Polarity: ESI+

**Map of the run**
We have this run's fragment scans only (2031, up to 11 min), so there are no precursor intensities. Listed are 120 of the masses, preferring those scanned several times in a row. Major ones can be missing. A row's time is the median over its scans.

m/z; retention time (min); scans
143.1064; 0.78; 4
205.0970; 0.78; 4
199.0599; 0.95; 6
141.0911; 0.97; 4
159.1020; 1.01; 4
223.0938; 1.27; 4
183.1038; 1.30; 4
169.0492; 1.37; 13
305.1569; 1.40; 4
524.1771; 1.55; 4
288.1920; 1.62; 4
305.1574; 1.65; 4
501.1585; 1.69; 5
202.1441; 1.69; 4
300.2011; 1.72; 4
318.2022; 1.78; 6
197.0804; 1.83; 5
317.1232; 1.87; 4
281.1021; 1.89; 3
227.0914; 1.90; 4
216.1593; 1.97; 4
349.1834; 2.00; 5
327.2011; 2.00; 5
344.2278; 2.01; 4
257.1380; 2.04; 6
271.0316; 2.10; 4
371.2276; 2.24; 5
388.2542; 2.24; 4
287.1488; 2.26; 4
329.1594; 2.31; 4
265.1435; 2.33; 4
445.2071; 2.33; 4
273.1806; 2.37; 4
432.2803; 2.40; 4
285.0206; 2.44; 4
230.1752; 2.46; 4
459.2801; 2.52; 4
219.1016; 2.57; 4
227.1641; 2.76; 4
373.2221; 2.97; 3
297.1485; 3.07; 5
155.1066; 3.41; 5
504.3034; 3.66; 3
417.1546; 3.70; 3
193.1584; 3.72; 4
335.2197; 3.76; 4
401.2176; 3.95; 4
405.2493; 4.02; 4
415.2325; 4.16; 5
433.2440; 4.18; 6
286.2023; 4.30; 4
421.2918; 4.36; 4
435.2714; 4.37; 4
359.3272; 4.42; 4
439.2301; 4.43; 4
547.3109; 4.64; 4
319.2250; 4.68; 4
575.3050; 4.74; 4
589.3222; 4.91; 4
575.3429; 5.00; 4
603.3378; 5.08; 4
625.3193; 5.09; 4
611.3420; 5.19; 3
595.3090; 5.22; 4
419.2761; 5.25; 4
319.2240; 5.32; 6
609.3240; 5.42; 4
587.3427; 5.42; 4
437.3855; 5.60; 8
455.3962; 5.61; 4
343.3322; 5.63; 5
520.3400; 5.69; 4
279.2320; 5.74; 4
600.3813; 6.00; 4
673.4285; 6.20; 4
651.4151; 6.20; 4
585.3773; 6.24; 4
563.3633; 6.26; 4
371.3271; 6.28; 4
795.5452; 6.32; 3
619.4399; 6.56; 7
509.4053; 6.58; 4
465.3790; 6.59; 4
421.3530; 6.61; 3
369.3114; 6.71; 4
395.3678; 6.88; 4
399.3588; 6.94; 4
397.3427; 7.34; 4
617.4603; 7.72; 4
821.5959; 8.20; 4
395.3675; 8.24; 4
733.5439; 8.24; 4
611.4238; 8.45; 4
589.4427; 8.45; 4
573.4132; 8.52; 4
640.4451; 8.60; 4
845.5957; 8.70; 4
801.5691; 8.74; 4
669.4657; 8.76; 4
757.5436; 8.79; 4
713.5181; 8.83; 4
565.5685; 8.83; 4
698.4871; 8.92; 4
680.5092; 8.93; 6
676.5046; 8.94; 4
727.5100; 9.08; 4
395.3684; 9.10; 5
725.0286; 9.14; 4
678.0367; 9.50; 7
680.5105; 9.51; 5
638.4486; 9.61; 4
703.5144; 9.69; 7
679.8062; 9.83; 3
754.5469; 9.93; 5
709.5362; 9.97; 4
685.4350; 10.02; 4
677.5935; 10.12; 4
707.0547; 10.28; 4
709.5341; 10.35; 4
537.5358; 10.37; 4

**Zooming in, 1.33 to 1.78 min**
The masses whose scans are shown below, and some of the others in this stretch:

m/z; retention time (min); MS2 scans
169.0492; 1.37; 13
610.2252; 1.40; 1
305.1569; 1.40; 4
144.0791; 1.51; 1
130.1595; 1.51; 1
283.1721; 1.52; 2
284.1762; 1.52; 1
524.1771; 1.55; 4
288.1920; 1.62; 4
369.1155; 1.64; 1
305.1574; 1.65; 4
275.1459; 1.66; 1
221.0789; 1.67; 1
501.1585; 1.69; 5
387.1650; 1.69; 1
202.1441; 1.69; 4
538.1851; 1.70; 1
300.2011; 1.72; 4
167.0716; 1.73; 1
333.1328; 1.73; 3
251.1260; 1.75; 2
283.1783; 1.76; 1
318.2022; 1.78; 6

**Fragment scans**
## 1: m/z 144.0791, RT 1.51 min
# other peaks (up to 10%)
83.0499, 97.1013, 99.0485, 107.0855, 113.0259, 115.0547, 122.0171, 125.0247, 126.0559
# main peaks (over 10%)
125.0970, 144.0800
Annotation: Fragments with one fitting formula: 107.0855 C8H11+, 83.0499 C5H7O+.

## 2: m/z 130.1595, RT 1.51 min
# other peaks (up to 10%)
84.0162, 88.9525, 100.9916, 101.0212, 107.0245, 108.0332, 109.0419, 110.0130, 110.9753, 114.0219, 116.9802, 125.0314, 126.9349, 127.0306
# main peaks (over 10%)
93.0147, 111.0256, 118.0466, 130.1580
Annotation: Best ion formula, uncertain: C8H20N+. A better scan would help confirm this.

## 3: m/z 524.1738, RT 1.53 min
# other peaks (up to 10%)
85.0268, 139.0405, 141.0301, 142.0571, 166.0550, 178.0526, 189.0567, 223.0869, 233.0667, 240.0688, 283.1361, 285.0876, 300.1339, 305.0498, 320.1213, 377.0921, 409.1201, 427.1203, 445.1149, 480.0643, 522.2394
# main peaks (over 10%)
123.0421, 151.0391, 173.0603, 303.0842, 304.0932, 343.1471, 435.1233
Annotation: Best ion formula, uncertain: C24H30NO12+. A better scan would help confirm this.

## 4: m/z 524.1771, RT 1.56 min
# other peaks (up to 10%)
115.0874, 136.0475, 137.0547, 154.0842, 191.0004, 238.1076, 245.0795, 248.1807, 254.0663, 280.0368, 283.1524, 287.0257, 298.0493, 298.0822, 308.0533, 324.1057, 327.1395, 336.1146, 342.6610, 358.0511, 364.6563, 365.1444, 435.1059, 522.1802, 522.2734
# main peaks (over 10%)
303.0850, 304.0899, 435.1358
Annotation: Ion C24H30NO12+, likely [M+NH4]+ of C24H26O12; structure open.
Fragment ions: 435.1358: C17H25NO12+• | 435.1059: C24H19O8+ | 365.1444: C15H25O10+ | 303.0850: C16H15O6+ | 287.0257: C7H11O12+ | 245.0795: C14H13O4+

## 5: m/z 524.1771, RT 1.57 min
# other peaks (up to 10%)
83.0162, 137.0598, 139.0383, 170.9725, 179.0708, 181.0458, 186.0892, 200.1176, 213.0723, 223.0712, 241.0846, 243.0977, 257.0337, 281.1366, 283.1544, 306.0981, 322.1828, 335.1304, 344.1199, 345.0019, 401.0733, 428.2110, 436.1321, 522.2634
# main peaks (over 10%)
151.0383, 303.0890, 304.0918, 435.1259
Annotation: Best ion formula, uncertain: C24H30NO12+. A better scan would help confirm this.

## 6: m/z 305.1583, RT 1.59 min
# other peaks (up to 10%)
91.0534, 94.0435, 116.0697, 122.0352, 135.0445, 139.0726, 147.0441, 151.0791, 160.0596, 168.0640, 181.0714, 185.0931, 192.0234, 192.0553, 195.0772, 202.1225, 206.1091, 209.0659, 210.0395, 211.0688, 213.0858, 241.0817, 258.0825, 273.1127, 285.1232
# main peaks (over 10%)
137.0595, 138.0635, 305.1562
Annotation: [M+Na]+ of C12H26O7; a weak lead is Hexaethylene glycol, OCCOCCOCCOCCOCCOCCO or something close to it. Another ion of the same compound would help confirm this.
Fragment ions: 305.1562: C12H26NaO7+ precursor | 137.0595: C8H9O2+

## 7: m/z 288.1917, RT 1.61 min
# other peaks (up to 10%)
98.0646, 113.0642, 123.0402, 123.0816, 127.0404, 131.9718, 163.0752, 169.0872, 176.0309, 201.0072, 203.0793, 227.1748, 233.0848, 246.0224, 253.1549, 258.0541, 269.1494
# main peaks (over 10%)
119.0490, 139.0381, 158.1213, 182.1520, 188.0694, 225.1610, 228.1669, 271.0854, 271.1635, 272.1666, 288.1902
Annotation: Best ion formula, uncertain: C13H26N3O4+. A better scan would help confirm this.

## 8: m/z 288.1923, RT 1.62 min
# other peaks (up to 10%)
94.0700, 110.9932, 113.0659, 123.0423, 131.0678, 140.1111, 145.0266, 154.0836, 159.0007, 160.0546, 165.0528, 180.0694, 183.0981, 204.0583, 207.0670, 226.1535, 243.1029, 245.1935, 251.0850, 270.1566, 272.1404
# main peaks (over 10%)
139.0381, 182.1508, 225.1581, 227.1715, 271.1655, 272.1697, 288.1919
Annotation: Ion C13H26N3O4+, likely [M+H]+ of C13H25N3O4; structure open. A better scan would help confirm this.
Fragment ions: 288.1919: C13H26N3O4+ precursor | 271.1655: C13H23N2O4+ (loss of NH3) | 139.0381: C7H7O3+

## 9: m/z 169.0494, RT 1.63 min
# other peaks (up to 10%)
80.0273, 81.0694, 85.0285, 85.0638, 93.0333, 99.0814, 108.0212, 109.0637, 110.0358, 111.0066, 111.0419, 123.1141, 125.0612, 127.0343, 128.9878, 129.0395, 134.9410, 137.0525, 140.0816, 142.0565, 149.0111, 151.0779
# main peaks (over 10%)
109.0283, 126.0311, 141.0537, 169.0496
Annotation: [M+H]+ of C8H8O4; best candidate, uncertain: 2,6-Dimethoxyquinone, COC1=CC(=O)C=C(OC)C1=O. A better scan would help confirm this.
Possible structures for C8H8O4 [M+H]+ (probability): 2,6-Dimethoxyquinone, COC1=CC(=O)C=C(OC)C1=O 0.68 | 2,5-Dimethoxy-1,4-benzoquinone, COC1=CC(=O)C(OC)=CC1=O 0.07 | 3,5-dimethoxycyclohexa-3,5-diene-1,2-dione, COC1=CC(=O)C(=O)C(OC)=C1 0.03 | 4,5-dimethoxycyclohexa-3,5-diene-1,2-dione, COC1=CC(=O)C(=O)C=C1OC 0.03 | none of these 0.19
Fragment ions: 169.0496: C8H9O4+ precursor | 141.0537: C7H9O3+ (loss of CO) | 126.0311: C6H6O3+• | 111.0066: C5H3O3+ (loss of C3H6O) | 109.0283: C6H5O2+ (loss of C2H4O2)

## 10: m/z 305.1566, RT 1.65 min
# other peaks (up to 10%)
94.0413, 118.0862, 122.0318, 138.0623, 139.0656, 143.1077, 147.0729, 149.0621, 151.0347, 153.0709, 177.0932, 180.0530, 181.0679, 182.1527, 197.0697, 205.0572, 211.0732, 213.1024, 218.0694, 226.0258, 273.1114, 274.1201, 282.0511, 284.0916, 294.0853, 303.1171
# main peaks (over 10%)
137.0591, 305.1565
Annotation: [M+Na]+ of C12H26O7; best candidate, uncertain: Hexaethylene glycol, OCCOCCOCCOCCOCCOCCO. Another ion of the same compound would help confirm this.
Fragment ions: 305.1565: C12H26NaO7+ precursor | 137.0591: C8H9O2+

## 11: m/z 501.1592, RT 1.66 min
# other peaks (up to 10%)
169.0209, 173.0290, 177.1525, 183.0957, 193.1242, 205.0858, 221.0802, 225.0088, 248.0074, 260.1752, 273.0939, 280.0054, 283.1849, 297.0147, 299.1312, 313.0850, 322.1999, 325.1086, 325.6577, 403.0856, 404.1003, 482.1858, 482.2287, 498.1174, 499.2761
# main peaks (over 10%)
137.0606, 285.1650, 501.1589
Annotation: Best ion formula, uncertain: C20H30NaO13+. A better scan would help confirm this.

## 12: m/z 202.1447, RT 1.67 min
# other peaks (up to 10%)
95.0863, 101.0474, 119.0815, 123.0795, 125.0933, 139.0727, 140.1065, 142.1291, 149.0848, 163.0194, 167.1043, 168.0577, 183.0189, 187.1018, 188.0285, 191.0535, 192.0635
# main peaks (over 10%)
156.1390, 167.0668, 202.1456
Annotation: Candidate ion formulas, none certain: C10H20NO3+, score 0.52. If right, neutral C10H19NO3, [M+H]+. Under C10H20NO3+: fragments: 156.1390 C9H18NO+, 140.1065 C8H14NO+, 95.0863 C7H11+. Mass differences fit CH2O2 to 156.1390.

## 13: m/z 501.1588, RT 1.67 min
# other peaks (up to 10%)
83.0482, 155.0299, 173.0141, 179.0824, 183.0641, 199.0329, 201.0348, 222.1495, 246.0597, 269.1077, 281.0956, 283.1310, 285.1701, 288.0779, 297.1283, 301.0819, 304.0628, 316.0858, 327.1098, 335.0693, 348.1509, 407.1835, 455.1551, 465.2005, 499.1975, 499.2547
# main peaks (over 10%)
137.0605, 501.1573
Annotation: Best ion formula, uncertain: C20H30NaO13+. A better scan would help confirm this.

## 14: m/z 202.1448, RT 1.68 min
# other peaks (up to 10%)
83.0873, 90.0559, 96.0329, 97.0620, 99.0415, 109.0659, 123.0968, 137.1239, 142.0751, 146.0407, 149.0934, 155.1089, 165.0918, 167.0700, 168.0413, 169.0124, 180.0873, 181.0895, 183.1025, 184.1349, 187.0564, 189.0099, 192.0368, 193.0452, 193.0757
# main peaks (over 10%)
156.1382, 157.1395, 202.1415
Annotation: Candidate ion formulas, none certain: C10H20NO3+, score 0.20. Mass differences fit CH2O2 to 156.1382. Fragments with one fitting formula: 156.1382 C9H18NO+.

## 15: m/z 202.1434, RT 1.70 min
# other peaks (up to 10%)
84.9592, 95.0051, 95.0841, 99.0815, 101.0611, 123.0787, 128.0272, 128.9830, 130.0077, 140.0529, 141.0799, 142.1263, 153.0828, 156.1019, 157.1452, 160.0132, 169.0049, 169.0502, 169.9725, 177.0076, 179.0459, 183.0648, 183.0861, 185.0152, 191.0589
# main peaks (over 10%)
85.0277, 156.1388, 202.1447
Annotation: Ion C10H20NO3+, likely [M+H]+ of C10H19NO3; structure open. Likely class: Carboxylic acids and derivatives.
Fragment ions: 202.1447: C10H20NO3+ precursor | 156.1388: C9H18NO+ (loss of CH2O2) | 156.1019: C8H14NO2+ (loss of C2H6O) | 85.0277: C4H5O2+

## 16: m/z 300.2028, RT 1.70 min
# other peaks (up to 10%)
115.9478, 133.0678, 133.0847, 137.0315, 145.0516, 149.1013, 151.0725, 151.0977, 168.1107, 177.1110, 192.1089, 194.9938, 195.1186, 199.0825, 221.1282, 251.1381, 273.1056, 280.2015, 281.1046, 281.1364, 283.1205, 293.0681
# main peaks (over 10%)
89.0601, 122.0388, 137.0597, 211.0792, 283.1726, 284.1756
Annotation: Comes out with scan 6, and together they fit one molecule, C12H26O7, as [M+Na]+ there and [M+NH4]+ here. The ion is then C12H30NO7+.
Possible structures for C12H26O7 [M+NH4]+ (probability): Hexaethylene glycol, OCCOCCOCCOCCOCCOCCO 0.19 | none of these 0.81
Fragment ions: 137.0597: C8H9O2+ | 89.0601: C4H9O2+

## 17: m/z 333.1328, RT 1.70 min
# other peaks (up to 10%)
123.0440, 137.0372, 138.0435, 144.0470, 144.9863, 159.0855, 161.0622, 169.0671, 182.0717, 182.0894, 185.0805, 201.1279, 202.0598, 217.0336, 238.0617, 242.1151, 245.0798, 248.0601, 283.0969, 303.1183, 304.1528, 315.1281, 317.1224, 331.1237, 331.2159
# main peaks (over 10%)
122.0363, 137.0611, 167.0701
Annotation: Best ion formula, uncertain: C18H21O6+.
Fragment ions: 283.0969: C17H15O4+ | 245.0798: C14H13O4+ (loss of C4H8O2) | 201.1279: C14H17O+ | 185.0805: C9H13O4+ | 167.0701: C9H11O3+ | 123.0440: C7H7O2+ | 122.0363: C7H6O2+•

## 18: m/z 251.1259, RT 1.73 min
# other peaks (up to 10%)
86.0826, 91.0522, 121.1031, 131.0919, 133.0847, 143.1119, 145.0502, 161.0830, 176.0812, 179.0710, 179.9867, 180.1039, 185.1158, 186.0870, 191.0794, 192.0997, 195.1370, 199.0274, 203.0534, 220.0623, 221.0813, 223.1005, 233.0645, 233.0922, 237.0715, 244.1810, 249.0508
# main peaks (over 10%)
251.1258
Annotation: Best ion formula, uncertain: C12H20NaO4+. A better scan would help confirm this.

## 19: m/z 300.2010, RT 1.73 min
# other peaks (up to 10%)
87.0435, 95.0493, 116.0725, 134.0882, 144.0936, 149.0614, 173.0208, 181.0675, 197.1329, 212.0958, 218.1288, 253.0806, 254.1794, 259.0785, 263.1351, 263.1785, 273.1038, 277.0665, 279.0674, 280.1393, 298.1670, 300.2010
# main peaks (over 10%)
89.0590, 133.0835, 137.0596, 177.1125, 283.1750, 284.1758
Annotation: Elutes with scan 6, and together they fit one molecule, C12H26O7, as [M+Na]+ there and [M+NH4]+ here. The ion is then C12H30NO7+.
Possible structures for C12H26O7 [M+NH4]+ (probability): Hexaethylene glycol, OCCOCCOCCOCCOCCOCCO 0.22 | none of these 0.78
Fragment ions: 300.2010: C12H30NO7+ precursor | 283.1750: C12H27O7+ (loss of NH3) | 137.0596: C8H9O2+ | 89.0590: C4H9O2+

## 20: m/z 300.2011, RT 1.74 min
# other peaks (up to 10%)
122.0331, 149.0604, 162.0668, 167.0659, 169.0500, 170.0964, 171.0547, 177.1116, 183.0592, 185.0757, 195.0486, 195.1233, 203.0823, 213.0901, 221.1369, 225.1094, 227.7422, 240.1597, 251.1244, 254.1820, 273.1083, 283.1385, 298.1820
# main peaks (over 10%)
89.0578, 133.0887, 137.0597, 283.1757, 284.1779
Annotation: Comes out with scan 6, and together they fit one molecule, C12H26O7, as [M+Na]+ there and [M+NH4]+ here. The ion is then C12H30NO7+.
Possible structures for C12H26O7 [M+NH4]+ (probability): Hexaethylene glycol, OCCOCCOCCOCCOCCOCCO 0.22 | none of these 0.78
Fragment ions: 283.1757: C12H27O7+ (loss of NH3) | 195.1233: C8H19O5+ | 137.0597: C8H9O2+ | 133.0887: C9H11N+•

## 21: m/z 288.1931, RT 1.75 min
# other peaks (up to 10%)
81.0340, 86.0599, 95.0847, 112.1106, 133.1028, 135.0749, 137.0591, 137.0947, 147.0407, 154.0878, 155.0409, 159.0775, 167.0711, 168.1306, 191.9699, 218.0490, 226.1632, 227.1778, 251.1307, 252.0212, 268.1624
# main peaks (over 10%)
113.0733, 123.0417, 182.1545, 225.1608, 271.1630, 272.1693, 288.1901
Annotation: The ion is C13H26N3O4+. A better scan would help confirm this.

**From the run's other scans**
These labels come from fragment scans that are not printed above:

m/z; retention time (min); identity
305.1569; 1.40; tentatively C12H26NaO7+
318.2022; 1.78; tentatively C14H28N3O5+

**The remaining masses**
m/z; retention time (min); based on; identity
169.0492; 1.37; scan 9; tentatively 2,6-Dimethoxyquinone, C8H8O4 [M+H]+
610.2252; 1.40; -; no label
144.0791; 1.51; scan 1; no label
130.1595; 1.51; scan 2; tentatively C8H20N+
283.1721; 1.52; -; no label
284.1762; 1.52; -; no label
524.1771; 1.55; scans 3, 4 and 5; probably C24H26O12 [M+NH4]+
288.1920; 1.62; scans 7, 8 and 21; probably C13H25N3O4 [M+H]+
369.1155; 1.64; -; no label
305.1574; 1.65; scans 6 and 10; tentatively Hexaethylene glycol or an isomer, C12H26O7 [M+Na]+, usually a lab contaminant
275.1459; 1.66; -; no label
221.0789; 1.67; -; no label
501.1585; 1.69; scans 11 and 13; tentatively C20H30NaO13+
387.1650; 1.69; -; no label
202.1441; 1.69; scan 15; probably C10H19NO3 [M+H]+
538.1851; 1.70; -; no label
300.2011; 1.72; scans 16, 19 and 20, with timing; probably [M+NH4]+ of the molecule that gives 305.1574 (tentatively Hexaethylene glycol or an isomer), usually a lab contaminant
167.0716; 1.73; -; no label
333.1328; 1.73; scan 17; tentatively C18H21O6+
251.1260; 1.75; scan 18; tentatively C12H20NaO4+
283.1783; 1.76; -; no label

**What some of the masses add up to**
- At 1.65 min, 2 masses probably come from one molecule, tentatively Hexaethylene glycol or an isomer (C12H26O7), usually a lab contaminant: 305.1574 [M+Na]+ and 300.2011 [M+NH4]+.